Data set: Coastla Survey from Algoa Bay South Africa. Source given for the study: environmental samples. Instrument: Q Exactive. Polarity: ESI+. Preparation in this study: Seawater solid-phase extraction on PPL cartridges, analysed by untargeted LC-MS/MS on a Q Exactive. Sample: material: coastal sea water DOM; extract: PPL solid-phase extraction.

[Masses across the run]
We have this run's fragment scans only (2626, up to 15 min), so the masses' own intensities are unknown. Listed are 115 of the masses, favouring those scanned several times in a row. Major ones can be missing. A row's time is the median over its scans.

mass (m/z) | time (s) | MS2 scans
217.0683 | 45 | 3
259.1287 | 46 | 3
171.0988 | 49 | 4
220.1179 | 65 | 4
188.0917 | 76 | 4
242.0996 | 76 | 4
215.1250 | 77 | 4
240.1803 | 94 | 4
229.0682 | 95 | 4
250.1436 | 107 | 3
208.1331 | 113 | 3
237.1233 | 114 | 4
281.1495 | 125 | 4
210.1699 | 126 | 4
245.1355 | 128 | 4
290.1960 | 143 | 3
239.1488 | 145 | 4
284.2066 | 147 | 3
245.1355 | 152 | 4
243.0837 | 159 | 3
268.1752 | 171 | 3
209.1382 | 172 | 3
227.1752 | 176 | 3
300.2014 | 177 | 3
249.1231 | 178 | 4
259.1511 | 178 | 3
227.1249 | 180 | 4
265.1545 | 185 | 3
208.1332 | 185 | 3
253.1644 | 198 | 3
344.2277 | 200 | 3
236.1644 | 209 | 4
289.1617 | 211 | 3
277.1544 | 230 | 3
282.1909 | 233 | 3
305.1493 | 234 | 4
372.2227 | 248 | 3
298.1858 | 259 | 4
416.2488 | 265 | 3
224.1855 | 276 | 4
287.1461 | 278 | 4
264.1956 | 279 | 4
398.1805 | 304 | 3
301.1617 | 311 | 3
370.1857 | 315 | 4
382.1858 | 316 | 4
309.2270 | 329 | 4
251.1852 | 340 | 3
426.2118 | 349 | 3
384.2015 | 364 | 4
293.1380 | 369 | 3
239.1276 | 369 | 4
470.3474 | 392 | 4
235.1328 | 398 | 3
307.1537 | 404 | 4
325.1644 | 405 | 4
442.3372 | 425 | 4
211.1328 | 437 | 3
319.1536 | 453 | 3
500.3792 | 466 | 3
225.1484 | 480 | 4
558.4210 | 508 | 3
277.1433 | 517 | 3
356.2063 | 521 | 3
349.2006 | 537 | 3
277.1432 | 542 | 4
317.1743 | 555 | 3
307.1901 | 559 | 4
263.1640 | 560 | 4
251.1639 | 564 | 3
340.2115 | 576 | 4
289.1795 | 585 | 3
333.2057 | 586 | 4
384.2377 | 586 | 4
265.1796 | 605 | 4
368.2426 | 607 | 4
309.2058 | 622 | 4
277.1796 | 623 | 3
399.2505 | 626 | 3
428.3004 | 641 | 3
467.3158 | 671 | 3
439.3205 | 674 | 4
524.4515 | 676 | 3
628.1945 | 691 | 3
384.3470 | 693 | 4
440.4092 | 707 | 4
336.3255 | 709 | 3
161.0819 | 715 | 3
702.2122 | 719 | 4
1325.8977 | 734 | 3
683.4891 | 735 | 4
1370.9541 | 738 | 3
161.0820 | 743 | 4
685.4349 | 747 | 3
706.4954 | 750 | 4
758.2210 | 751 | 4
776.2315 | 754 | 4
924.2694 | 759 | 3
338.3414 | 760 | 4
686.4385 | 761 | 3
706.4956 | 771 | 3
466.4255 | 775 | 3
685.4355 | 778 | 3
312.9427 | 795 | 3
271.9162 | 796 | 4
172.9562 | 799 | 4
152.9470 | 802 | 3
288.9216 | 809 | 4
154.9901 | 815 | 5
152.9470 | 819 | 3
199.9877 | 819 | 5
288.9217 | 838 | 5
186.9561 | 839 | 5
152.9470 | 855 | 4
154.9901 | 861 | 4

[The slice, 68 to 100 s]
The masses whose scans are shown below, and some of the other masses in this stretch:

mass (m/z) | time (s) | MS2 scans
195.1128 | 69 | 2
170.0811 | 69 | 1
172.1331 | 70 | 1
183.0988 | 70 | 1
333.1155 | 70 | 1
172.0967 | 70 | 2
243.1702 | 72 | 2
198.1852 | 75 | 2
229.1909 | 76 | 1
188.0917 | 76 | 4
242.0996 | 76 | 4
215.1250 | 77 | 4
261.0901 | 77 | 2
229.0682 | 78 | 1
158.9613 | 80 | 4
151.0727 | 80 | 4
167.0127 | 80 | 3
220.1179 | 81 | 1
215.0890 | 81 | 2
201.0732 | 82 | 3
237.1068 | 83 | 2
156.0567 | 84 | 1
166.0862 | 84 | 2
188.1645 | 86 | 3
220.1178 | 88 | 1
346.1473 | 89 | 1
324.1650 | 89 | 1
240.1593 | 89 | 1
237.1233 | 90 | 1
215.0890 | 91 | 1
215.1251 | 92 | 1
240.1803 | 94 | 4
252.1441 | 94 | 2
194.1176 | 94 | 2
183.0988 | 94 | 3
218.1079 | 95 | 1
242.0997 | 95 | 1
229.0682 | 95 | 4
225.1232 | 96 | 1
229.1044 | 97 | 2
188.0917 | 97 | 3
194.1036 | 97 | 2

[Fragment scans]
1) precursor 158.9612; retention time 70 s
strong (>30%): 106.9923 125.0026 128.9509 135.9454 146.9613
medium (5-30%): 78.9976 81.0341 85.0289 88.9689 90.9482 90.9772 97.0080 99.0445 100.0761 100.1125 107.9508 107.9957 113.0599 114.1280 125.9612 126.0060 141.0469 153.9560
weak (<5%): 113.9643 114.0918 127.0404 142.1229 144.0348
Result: Probably not a sample metabolite as such: iron adduct ion, FeC3H5NO3+.

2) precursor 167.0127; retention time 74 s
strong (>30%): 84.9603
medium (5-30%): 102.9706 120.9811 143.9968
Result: Reads as inorganic or metal-containing ion.

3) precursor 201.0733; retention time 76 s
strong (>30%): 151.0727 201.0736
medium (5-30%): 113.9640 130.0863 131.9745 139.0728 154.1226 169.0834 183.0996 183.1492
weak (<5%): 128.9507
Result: Best ion formula, uncertain: C7H14NaO5+. This scan alone may not settle the call.

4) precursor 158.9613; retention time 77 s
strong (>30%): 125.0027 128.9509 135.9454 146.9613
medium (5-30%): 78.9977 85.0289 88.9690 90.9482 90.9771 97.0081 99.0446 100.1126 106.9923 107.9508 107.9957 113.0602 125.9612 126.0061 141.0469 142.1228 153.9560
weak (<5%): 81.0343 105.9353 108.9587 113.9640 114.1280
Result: Reads as salt cluster ion.

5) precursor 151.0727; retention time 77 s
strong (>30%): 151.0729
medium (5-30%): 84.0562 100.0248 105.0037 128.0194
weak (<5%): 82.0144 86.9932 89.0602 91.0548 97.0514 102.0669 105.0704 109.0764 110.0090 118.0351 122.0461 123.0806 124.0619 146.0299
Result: Small ions: 109.0764 C6H9N2+, 97.0514 C3H5N4+, 89.0602 C4H9O2+.

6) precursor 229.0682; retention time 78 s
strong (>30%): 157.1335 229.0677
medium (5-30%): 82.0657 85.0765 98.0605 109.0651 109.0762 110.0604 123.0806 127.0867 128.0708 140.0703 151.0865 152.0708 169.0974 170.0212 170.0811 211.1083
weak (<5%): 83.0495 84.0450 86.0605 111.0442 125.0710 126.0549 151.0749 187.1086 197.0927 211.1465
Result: Best ion formula, uncertain: C8H14NaO6+. This spectrum alone may not be enough to confirm it.

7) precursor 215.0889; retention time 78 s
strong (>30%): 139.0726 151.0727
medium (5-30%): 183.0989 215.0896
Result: Likely formula C8H16O5 ([M+Na]+, ion C8H16NaO5+). This scan alone may not settle the call.
Peak assignments: 139.0726: C6H12NaO2+ loss of C2H4O3; 151.0727: C7H12NaO2+ loss of CH2O2 + H2O; 215.0896: precursor

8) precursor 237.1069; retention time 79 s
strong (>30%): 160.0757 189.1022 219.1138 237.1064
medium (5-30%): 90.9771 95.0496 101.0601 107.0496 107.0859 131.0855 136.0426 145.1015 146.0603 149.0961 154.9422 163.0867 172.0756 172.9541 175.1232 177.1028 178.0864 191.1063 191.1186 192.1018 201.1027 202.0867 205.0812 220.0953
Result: Composition C7H14N6NaO2+; not identified further. This ion alone may not settle the call.

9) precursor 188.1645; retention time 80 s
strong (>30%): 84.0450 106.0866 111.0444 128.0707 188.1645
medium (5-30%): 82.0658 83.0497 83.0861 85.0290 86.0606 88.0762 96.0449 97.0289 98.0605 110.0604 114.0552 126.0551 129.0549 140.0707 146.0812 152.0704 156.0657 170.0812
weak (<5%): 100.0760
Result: Likely formula C10H21NO2 ([M+H]+, ion C10H22NO2+).

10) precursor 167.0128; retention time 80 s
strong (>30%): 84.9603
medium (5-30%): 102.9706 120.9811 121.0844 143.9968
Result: Reads as inorganic or metal-containing ion.

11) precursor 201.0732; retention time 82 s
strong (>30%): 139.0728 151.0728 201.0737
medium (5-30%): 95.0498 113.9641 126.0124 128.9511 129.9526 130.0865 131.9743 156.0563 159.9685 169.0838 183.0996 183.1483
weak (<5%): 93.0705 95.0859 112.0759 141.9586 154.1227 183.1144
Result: Best ion formula, uncertain: C7H14NaO5+. This scan alone may not settle the call.

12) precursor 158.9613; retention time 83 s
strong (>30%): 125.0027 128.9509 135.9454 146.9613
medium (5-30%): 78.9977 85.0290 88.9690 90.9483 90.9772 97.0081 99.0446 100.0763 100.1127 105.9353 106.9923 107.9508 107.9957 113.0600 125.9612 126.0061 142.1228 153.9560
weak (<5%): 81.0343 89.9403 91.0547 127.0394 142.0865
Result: Reads as salt cluster ion.

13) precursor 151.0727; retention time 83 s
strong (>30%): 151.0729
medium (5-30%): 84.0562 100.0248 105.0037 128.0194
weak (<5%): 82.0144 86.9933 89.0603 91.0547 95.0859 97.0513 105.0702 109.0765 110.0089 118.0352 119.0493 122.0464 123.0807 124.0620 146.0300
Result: Small ions: 109.0765 C6H9N2+, 97.0513 C3H5N4+.

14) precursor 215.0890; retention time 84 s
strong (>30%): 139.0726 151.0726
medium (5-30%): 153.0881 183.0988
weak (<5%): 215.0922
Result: Likely formula C8H16O5 ([M+Na]+, ion C8H16NaO5+). This scan alone may not settle the call.
Peak assignments: 139.0726: C6H12NaO2+ loss of C2H4O3; 151.0726: C7H12NaO2+ loss of CH2O2 + H2O; 153.0881: C7H14NaO2+ loss of CH2O3

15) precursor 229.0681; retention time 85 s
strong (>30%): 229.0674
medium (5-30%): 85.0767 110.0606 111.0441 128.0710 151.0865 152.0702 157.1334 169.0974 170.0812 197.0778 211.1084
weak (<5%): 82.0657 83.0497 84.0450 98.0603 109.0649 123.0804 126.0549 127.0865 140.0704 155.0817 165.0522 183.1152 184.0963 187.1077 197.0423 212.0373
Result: Losses from the precursor: CH4O to 197.0423, CH2O2 + H2O to 165.0522. Small ions: 155.0817 C7H11N2O2+, 126.0549 C6H8NO2+, 98.0603 C5H8NO+.

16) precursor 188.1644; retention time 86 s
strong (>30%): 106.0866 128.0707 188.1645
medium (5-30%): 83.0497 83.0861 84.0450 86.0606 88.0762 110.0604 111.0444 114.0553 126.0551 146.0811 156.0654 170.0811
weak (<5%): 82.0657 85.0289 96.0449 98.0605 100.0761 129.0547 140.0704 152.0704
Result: Likely formula C10H21NO2 ([M+H]+, ion C10H22NO2+).

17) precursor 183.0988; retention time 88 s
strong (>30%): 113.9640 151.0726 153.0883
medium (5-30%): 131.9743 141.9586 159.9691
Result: Best ion formula, uncertain: C6H11N6O+. This ion alone may not settle the call.

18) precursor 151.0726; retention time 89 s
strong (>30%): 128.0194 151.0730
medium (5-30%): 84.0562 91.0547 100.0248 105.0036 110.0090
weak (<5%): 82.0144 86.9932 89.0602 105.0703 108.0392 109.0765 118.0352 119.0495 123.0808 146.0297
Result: Best ion formula, uncertain: C7H12NaO2+. May be an in-source fragment.

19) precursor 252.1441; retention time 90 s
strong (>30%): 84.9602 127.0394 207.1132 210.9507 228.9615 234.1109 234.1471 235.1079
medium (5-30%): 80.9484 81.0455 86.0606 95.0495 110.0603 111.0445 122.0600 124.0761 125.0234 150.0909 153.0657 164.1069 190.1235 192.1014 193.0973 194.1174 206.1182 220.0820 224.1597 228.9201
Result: Best ion formula, uncertain: C10H22NO6+. This spectrum alone may not be enough to confirm it.

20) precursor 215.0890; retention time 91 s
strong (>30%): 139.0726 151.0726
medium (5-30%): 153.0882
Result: Likely formula C8H16O5 ([M+Na]+, ion C8H16NaO5+). This scan alone may not settle the call.
Peak assignments: 139.0726: C6H12NaO2+ loss of C2H4O3; 151.0726: C7H12NaO2+ loss of CH2O2 + H2O; 153.0882: C7H14NaO2+ loss of CH2O3

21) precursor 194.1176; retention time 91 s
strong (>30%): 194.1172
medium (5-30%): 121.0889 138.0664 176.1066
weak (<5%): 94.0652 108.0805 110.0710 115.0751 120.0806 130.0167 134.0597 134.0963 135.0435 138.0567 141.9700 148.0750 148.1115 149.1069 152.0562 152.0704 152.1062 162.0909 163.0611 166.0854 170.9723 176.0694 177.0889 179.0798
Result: Likely formula C11H15NO2 ([M+H]+, ion C11H16NO2+).
Peak assignments: 94.0652: C6H8N+; 108.0805: C7H10N+ loss of C4H6O2; 115.0751: C6H11O2+ loss of C5H5N; 120.0806: C8H10N+ loss of C3H6O2; 121.0889: C8H11N+•; 134.0597: C8H8NO+ loss of C3H8O; 134.0963: C9H12N+ loss of C2H4O2; 135.0435: C8H7O2+ loss of C3H9N; 148.0750: C9H10NO+ loss of C2H6O; 148.1115: C10H14N+ loss of CH2O2; 152.0704: C8H10NO2+ loss of C3H6; 152.1062: C9H14NO+ loss of C2H2O; 162.0909: C10H12NO+ loss of CH4O; 166.0854: C9H12NO2+ loss of C2H4; 176.1066: C11H14NO+ loss of H2O; 194.1172: precursor

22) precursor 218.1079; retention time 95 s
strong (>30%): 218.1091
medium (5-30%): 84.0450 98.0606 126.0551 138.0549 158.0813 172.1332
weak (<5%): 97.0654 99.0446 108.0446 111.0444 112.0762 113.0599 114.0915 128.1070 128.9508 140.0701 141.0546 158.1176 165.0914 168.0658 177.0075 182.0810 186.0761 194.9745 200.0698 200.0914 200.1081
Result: Small ions: 172.1332 C9H18NO2+, 158.1176 C8H16NO2+, 112.0762 C6H10NO+, 98.0606 C5H8NO+, 97.0654 C6H9O+.

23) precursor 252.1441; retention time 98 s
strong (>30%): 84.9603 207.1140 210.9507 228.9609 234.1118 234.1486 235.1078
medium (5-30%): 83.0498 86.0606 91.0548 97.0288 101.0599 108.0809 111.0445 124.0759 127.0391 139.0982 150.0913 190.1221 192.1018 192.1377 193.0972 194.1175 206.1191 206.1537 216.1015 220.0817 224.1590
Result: Best ion formula, uncertain: C10H22NO6+. This ion alone may not settle the call.

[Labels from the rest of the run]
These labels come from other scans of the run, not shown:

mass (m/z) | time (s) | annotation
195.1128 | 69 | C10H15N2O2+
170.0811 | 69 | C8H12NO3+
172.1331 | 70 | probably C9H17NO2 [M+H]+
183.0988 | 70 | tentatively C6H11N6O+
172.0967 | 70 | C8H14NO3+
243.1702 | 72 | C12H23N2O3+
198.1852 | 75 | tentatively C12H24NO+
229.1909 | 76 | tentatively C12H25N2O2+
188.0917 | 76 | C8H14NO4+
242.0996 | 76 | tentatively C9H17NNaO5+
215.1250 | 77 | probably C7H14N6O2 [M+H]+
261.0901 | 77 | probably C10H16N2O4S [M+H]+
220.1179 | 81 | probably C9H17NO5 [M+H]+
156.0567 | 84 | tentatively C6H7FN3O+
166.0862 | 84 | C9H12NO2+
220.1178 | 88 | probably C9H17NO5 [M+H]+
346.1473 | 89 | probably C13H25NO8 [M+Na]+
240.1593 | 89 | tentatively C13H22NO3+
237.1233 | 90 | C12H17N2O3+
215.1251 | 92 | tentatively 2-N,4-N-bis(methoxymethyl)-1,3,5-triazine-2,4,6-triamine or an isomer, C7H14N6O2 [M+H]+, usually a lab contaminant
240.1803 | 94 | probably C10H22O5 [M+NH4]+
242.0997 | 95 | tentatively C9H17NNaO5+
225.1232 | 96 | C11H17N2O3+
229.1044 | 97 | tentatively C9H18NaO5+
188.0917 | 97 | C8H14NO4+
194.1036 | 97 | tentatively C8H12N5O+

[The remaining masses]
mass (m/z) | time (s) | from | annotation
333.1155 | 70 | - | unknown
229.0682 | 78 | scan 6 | tentatively C8H14NaO6+
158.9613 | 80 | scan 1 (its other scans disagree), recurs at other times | probably an iron adduct ion (perhaps background, or a peak's tail)
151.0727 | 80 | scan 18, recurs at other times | tentatively C7H12NaO2+ (perhaps background, or a peak's tail)
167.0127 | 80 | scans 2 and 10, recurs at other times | probably an inorganic or metal-containing ion (perhaps background, or a peak's tail)
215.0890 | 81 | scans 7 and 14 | probably C8H16O5 [M+Na]+
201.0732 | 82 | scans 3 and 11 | tentatively C7H14NaO5+
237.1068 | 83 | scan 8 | probably C7H14N6NaO2+
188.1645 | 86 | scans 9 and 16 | probably C10H21NO2 [M+H]+
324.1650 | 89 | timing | probably [M+H]+ of the molecule that gives 346.1473 (C13H25NO8)
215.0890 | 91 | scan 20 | probably C8H16O5 [M+Na]+
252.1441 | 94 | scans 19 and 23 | tentatively C10H22NO6+
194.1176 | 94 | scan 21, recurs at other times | probably C11H15NO2 [M+H]+ (perhaps background, or a peak's tail)
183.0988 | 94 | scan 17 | tentatively C6H11N6O+
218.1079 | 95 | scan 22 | unknown
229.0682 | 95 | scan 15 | unknown

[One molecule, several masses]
- At 89 s, 2 masses probably come from one molecule, C13H25NO8: 346.1473 [M+Na]+ and 324.1650 [M+H]+.